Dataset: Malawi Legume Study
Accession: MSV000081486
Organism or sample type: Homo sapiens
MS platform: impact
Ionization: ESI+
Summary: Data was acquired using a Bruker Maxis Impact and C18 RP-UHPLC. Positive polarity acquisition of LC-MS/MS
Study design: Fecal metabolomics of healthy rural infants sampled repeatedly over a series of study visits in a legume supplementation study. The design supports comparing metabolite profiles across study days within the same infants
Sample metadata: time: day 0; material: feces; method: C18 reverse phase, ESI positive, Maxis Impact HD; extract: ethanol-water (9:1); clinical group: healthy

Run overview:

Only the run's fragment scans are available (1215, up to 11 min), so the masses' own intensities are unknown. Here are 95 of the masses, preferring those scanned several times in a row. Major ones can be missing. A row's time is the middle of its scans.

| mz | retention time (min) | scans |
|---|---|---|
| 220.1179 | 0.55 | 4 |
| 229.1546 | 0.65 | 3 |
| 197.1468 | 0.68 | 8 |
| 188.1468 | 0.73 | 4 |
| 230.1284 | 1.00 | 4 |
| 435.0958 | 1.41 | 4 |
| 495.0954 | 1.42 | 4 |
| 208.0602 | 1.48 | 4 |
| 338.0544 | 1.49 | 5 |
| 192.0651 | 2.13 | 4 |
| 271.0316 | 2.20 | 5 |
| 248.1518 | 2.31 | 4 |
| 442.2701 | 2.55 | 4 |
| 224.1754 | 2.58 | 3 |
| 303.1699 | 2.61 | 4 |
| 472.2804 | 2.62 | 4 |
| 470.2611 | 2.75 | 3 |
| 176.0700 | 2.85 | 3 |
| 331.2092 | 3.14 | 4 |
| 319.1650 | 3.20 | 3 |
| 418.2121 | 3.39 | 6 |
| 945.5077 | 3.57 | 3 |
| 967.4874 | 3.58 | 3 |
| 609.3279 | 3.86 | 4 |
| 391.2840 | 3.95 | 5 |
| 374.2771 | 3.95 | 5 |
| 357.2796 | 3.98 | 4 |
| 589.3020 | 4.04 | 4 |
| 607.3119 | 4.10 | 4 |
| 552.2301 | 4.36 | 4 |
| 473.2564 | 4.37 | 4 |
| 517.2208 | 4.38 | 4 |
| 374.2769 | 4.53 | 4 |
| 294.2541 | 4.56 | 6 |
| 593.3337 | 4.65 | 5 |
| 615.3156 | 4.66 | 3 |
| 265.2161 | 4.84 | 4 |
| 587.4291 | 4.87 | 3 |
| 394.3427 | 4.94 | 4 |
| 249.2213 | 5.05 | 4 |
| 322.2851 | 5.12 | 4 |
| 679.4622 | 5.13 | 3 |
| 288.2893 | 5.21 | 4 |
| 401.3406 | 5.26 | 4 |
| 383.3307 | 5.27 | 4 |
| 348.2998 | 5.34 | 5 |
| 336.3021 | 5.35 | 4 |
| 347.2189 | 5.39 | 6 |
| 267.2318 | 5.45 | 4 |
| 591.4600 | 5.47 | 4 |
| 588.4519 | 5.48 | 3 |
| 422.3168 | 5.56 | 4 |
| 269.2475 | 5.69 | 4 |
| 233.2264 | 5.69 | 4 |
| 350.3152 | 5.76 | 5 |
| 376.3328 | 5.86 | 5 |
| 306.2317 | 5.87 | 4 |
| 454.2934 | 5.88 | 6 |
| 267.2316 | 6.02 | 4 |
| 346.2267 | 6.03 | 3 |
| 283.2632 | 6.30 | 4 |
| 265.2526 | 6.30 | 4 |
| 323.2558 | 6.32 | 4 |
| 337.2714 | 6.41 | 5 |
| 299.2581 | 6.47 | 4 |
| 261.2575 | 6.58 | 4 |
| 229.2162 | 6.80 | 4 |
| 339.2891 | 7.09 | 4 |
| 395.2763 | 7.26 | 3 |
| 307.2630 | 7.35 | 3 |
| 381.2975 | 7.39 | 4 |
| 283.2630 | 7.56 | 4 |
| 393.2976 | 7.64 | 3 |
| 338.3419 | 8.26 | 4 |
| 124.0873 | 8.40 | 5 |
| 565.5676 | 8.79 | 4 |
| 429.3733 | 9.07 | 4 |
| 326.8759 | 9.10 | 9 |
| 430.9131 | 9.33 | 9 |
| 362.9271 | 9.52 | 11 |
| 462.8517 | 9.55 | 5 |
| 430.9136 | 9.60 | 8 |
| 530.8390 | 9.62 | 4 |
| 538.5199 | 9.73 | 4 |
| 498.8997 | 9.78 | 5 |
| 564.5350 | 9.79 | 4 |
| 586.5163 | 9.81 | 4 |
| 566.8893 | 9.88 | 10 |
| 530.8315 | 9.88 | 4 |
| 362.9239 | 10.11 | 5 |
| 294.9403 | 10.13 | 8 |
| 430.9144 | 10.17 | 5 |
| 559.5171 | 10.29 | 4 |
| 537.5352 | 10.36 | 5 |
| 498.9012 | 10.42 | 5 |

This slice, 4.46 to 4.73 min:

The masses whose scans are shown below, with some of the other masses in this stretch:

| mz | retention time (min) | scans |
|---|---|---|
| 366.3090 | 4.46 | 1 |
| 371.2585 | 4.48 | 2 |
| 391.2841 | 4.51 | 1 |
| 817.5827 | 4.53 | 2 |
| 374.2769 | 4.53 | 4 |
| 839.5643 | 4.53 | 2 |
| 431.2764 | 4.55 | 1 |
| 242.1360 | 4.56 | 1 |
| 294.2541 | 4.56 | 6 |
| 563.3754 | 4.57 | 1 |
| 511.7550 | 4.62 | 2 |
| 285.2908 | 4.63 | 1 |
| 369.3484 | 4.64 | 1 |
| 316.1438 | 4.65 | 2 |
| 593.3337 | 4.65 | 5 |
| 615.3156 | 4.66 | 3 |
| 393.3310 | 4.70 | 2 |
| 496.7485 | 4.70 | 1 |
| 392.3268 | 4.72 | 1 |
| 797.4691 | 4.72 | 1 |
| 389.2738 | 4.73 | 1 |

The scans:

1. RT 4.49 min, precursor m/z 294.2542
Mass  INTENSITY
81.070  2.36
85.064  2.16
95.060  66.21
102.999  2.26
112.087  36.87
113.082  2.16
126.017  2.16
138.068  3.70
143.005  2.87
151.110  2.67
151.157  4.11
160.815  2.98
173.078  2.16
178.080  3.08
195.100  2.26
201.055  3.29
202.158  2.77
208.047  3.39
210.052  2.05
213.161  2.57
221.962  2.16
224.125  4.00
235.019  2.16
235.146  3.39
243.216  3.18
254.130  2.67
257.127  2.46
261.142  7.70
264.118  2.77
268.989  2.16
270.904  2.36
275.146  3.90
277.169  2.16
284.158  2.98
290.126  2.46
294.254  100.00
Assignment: Tentatively histamine-C12:0, CCCCCCCCCCCC(=O)NCCc1ncc[nH]1 or a related isomer (C17H31N3O, [M+H]+). Estimated probability 0.56.
Annotated peaks:
m/z 95.060 C5H7N2+ (C12H25NO lost)
m/z 112.087 C5H10N3+ (C12H22O lost)
m/z 202.158 C14H20N+
m/z 294.254 C17H32N3O+ precursor
Chance of each structure for C17H31N3O [M+H]+:
histamine-C12:0, CCCCCCCCCCCC(=O)NCCc1ncc[nH]1, p=0.14
not listed, p=0.86

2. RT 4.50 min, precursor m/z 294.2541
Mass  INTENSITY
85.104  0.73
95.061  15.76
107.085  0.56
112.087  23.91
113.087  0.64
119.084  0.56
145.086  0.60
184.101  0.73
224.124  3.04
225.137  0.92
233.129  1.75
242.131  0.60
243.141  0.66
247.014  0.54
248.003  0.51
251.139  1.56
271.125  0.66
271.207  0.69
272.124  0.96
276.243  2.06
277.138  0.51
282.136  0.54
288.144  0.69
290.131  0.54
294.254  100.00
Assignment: C17H32N3O+; most likely C17H31N3O as [M+H]+. No structure assigned. A better scan would help confirm this. Estimated probability 0.88.
Annotated peaks:
m/z 95.061 C5H7N2+ (C12H25NO lost)
m/z 112.087 C5H10N3+ (C12H22O lost)
m/z 276.243 C17H30N3+ (H2O lost)
m/z 294.254 C17H32N3O+ precursor

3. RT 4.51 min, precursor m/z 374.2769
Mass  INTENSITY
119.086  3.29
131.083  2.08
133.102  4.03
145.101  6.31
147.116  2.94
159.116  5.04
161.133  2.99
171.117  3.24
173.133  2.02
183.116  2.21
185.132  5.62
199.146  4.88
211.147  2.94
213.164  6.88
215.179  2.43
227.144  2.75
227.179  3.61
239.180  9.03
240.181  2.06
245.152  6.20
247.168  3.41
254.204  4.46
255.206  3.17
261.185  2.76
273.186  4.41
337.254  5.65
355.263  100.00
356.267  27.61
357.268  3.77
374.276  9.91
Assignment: Low-mass fragments fit 159.116 C12H15+, 145.101 C11H13+.

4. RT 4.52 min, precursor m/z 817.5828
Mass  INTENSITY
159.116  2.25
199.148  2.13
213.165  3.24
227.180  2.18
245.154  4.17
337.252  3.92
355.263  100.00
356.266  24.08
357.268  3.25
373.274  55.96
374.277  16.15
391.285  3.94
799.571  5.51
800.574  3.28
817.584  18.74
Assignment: The ion is C48H81O10+. Estimated probability 1.00.
Annotated peaks:
m/z 245.154 C16H21O2+
m/z 355.263 C24H35O2+
m/z 373.274 C24H37O3+
m/z 799.571 C48H79O9+ (H2O lost)
m/z 817.584 C48H81O10+ precursor

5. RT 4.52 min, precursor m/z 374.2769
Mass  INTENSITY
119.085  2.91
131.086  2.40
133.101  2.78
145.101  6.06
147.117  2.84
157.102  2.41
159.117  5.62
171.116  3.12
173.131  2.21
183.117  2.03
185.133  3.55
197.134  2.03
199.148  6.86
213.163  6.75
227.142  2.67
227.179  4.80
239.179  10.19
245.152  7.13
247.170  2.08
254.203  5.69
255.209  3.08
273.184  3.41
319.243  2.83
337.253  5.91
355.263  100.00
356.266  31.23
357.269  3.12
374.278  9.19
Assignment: Low-mass fragments fit 159.117 C12H15+, 145.101 C11H13+.

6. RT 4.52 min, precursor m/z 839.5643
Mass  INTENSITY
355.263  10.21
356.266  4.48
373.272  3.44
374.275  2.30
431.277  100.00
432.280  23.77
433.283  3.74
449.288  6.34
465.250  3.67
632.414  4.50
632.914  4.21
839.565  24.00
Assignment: The ion is C48H80NaO10+. Estimated probability 1.00.
Annotated peaks:
m/z 355.263 C24H35O2+
m/z 431.277 C24H40NaO5+
m/z 839.565 C48H80NaO10+ precursor

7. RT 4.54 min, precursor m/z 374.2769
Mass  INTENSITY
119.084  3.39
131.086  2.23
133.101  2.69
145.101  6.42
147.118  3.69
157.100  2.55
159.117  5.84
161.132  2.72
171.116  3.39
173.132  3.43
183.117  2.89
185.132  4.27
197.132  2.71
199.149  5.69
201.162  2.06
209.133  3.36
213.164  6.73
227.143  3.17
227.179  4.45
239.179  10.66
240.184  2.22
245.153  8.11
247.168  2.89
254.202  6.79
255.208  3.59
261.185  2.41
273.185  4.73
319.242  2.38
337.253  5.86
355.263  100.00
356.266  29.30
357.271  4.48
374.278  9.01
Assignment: Low-mass fragments fit 159.117 C12H15+, 145.101 C11H13+.

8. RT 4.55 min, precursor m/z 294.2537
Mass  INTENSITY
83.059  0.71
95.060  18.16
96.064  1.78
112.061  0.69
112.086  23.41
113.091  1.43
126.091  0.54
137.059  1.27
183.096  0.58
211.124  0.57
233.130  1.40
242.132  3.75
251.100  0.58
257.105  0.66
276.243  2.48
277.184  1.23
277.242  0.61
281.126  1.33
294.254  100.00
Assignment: C17H32N3O+; most likely C17H31N3O as [M+H]+. No structure assigned. A better scan would help confirm this. Estimated probability 0.88.
Annotated peaks:
m/z 95.060 C5H7N2+ (C12H25NO lost)
m/z 112.086 C5H10N3+ (C12H22O lost)
m/z 276.243 C17H30N3+ (H2O lost)
m/z 294.254 C17H32N3O+ precursor

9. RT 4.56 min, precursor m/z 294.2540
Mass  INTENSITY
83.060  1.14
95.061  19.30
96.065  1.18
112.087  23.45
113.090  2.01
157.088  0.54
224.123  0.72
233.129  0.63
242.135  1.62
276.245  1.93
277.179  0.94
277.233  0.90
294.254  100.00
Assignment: C17H32N3O+; most likely C17H31N3O as [M+H]+. No structure assigned. Estimated probability 0.98. Likely class: Fatty Acyls.
Annotated peaks:
m/z 83.060 C4H7N2+
m/z 95.061 C5H7N2+ (C12H25NO lost)
m/z 112.087 C5H10N3+ (C12H22O lost)
m/z 294.254 C17H32N3O+ precursor

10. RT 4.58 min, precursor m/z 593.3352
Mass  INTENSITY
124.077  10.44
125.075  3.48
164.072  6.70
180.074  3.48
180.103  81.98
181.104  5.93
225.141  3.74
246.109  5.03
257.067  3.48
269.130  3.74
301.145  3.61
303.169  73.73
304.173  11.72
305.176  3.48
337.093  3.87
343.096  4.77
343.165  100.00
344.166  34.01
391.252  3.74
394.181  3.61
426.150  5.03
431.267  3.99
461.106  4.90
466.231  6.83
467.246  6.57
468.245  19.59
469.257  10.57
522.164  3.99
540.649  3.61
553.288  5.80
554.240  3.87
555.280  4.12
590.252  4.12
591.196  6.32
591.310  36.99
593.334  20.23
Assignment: The ion is C33H45N4O6+. A better scan would help confirm this.

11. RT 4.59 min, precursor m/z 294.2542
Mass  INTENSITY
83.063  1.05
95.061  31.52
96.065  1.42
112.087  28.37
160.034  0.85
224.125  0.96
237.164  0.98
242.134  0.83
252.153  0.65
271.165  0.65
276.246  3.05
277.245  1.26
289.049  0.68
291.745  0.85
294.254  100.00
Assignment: C17H32N3O+; most likely C17H31N3O as [M+H]+. No structure assigned. A better scan would help confirm this. Estimated probability 0.88.
Annotated peaks:
m/z 95.061 C5H7N2+ (C12H25NO lost)
m/z 112.087 C5H10N3+ (C12H22O lost)
m/z 294.254 C17H32N3O+ precursor

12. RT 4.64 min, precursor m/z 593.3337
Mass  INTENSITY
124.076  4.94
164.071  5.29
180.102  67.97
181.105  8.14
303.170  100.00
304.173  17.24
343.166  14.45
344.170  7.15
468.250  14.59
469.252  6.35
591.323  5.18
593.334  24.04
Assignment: C33H45N4O6+; most likely C33H44N4O6 as [M+H]+. No structure assigned. Estimated probability 0.99.
Annotated peaks:
m/z 124.076 C7H10NO+
m/z 164.071 C9H10NO2+
m/z 180.102 C10H14NO2+
m/z 303.170 C17H23N2O3+
m/z 343.166 C19H23N2O4+
m/z 468.250 C26H34N3O5+ (C7H11NO lost)
m/z 593.334 C33H45N4O6+ precursor
Chance of each structure for C33H44N4O6 [M+H]+:
Urobilinogen, CCC1=C(C)C(Cc2[nH]c(Cc3[nH]c(CC4NC(=O)C(C)=C4CC)c(C)c3CCC(=O)O)c(CCC(=O)O)c2C)NC1=O, p=0.47
CCC1=C(C)C(Cc2[nH]c(Cc3[nH]c(CC4NC(=O)C(CC)=C4C)c(C)c3CCC(=O)O)c(CCC(=O)O)c2C)NC1=O, p=0.14
not listed, p=0.39

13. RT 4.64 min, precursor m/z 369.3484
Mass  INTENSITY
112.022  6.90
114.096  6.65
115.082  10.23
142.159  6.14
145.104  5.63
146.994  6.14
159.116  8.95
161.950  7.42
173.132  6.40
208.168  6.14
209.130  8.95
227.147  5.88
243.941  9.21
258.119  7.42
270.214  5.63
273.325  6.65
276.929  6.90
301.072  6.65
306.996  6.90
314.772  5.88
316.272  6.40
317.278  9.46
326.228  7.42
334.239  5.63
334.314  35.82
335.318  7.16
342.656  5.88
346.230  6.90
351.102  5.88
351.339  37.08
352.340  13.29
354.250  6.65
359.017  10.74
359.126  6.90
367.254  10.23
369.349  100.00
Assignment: Ion formula probably C22H45N2O2+. A better scan would help confirm this.

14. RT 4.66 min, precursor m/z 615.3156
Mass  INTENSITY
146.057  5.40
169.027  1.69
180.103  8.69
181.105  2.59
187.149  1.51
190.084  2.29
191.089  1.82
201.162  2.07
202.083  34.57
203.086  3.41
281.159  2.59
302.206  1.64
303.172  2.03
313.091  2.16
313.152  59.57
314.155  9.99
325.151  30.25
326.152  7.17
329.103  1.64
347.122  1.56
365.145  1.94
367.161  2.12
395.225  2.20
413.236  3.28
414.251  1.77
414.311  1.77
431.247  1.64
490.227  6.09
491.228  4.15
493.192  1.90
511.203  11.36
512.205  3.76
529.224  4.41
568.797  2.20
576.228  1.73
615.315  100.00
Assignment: Comes out with scan 12, and together they fit one molecule, C33H44N4O6, as [M+H]+ there and [M+Na]+ here. [M+Na]+ of C33H44N4O6; best candidate, uncertain: Urobilinogen, CCC1=C(C)C(Cc2[nH]c(Cc3[nH]c(CC4NC(=O)C(C)=C4CC)c(C)c3CCC(=O)O)c(CCC(=O)O)c2C)NC1=O. Estimated probability 0.61.
Annotated peaks:
m/z 146.057 C7H9NNaO+
m/z 202.083 C10H13NNaO2+
m/z 413.236 C17H34N4NaO6+
m/z 615.315 C33H44N4NaO6+ precursor
Chance of each structure for C33H44N4O6 [M+Na]+:
Urobilinogen, CCC1=C(C)C(Cc2[nH]c(Cc3[nH]c(CC4NC(=O)C(C)=C4CC)c(C)c3CCC(=O)O)c(CCC(=O)O)c2C)NC1=O, p=0.61
CCC1=C(C)C(Cc2[nH]c(Cc3[nH]c(CC4NC(=O)C(CC)=C4C)c(C)c3CCC(=O)O)c(CCC(=O)O)c2C)NC1=O, p=0.07
not listed, p=0.32

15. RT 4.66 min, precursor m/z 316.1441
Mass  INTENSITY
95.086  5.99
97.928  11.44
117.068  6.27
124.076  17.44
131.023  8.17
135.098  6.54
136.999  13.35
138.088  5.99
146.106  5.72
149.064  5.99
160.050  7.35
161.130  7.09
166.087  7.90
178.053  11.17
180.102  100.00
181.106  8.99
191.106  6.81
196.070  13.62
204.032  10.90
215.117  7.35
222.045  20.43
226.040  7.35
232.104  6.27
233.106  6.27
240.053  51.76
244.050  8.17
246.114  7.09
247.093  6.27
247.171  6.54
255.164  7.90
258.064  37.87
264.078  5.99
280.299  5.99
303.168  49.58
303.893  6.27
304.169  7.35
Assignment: Low-mass fragments fit 124.076 C7H10NO+, 95.086 C7H11+.

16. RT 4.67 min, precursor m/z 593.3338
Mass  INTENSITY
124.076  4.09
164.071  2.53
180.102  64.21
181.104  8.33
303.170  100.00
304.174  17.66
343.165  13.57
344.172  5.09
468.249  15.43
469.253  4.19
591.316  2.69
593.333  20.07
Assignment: Comes out with scan 14, and together they fit one molecule, C33H44N4O6, as [M+Na]+ there and [M+H]+ here. So this ion is probably C33H45N4O6+.
Annotated peaks:
m/z 124.076 C7H10NO+
m/z 180.102 C10H14NO2+
m/z 303.170 C17H23N2O3+
m/z 343.165 C19H23N2O4+
m/z 468.249 C26H34N3O5+ (C7H11NO lost)
m/z 593.333 C33H45N4O6+ precursor
Chance of each structure for C33H44N4O6 [M+H]+:
Urobilinogen, CCC1=C(C)C(Cc2[nH]c(Cc3[nH]c(CC4NC(=O)C(C)=C4CC)c(C)c3CCC(=O)O)c(CCC(=O)O)c2C)NC1=O, p=0.47
CCC1=C(C)C(Cc2[nH]c(Cc3[nH]c(CC4NC(=O)C(CC)=C4C)c(C)c3CCC(=O)O)c(CCC(=O)O)c2C)NC1=O, p=0.14
not listed, p=0.39

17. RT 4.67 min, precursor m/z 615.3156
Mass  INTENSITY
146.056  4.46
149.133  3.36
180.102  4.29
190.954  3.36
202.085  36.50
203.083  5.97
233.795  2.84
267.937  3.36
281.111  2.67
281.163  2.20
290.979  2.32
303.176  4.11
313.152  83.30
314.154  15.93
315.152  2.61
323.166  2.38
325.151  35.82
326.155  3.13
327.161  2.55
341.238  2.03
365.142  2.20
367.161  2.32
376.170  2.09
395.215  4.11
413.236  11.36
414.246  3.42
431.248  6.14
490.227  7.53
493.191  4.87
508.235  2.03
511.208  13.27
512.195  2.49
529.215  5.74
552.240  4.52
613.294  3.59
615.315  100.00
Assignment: Appears at about the same time as scan 12, and the two masses fit one molecule, C33H44N4O6, as [M+H]+ there and [M+Na]+ here. [M+Na]+ of C33H44N4O6; best candidate, uncertain: Urobilinogen, CCC1=C(C)C(Cc2[nH]c(Cc3[nH]c(CC4NC(=O)C(C)=C4CC)c(C)c3CCC(=O)O)c(CCC(=O)O)c2C)NC1=O. Estimated probability 0.64.
Annotated peaks:
m/z 146.056 C4H8N3O3+
m/z 149.133 C11H17+
m/z 180.102 C10H14NO2+
m/z 202.085 C10H10N4O+•
m/z 313.152 C16H22N2NaO3+
m/z 395.215 C18H32N2NaO6+
m/z 413.236 C17H34N4NaO6+
m/z 431.248 C31H31N2+
m/z 511.208 C30H32NaO6+ (C3H12N4 lost)
m/z 615.315 C33H44N4NaO6+ precursor
Chance of each structure for C33H44N4O6 [M+Na]+:
Urobilinogen, CCC1=C(C)C(Cc2[nH]c(Cc3[nH]c(CC4NC(=O)C(C)=C4CC)c(C)c3CCC(=O)O)c(CCC(=O)O)c2C)NC1=O, p=0.64
CCC1=C(C)C(Cc2[nH]c(Cc3[nH]c(CC4NC(=O)C(CC)=C4C)c(C)c3CCC(=O)O)c(CCC(=O)O)c2C)NC1=O, p=0.09
not listed, p=0.27

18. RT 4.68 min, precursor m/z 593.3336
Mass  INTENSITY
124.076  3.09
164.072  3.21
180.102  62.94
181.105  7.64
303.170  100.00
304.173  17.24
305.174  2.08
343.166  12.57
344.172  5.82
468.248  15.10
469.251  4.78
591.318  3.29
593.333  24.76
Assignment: Elutes with scan 14, and the two masses fit one molecule, C33H44N4O6, as [M+Na]+ there and [M+H]+ here. That would make the ion C33H45N4O6+.
Annotated peaks:
m/z 180.102 C10H14NO2+
m/z 303.170 C17H23N2O3+
m/z 343.166 C19H23N2O4+
m/z 468.248 C26H34N3O5+ (C7H11NO lost)
m/z 593.333 C33H45N4O6+ precursor
Chance of each structure for C33H44N4O6 [M+H]+:
Urobilinogen, CCC1=C(C)C(Cc2[nH]c(Cc3[nH]c(CC4NC(=O)C(C)=C4CC)c(C)c3CCC(=O)O)c(CCC(=O)O)c2C)NC1=O, p=0.47
CCC1=C(C)C(Cc2[nH]c(Cc3[nH]c(CC4NC(=O)C(CC)=C4C)c(C)c3CCC(=O)O)c(CCC(=O)O)c2C)NC1=O, p=0.14
not listed, p=0.39

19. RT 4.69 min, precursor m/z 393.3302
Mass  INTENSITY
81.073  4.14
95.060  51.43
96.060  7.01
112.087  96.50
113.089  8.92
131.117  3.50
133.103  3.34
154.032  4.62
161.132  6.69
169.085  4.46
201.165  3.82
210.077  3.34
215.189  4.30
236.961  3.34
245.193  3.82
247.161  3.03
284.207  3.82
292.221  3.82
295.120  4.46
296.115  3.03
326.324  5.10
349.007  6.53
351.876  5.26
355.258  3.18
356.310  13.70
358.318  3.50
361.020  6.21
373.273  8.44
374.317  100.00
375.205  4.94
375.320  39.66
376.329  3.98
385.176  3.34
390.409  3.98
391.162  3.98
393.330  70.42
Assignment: Low-mass fragments fit 161.132 C12H17+, 112.087 C5H10N3+, 95.060 C5H7N2+.

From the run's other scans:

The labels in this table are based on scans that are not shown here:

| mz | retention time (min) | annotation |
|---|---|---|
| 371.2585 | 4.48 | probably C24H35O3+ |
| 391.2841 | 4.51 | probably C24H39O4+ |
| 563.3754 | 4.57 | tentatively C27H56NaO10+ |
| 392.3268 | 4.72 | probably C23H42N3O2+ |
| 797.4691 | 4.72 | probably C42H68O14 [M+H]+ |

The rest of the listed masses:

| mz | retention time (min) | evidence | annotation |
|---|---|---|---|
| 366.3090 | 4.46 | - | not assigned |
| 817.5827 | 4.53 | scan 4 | C48H81O10+ |
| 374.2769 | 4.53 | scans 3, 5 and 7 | not assigned |
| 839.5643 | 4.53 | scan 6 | C48H80NaO10+ |
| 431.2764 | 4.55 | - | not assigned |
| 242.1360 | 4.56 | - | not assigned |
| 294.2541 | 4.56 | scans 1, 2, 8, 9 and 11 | tentatively histamine-C12:0 or an isomer, C17H31N3O [M+H]+ |
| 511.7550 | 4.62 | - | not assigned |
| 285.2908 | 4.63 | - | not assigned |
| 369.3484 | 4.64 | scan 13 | tentatively C22H45N2O2+ |
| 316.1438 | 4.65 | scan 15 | not assigned |
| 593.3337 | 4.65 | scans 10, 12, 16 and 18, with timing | probably [M+H]+ of the molecule that gives 615.3156 (tentatively Urobilinogen) |
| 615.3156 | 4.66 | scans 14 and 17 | tentatively Urobilinogen, C33H44N4O6 [M+Na]+ |
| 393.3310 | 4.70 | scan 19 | not assigned |
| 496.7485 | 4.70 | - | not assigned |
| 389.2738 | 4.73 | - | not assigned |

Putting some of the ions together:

- At 4.66 min, 2 masses probably come from one molecule, tentatively Urobilinogen (C33H44N4O6): 615.3156 [M+Na]+ and 593.3337 [M+H]+.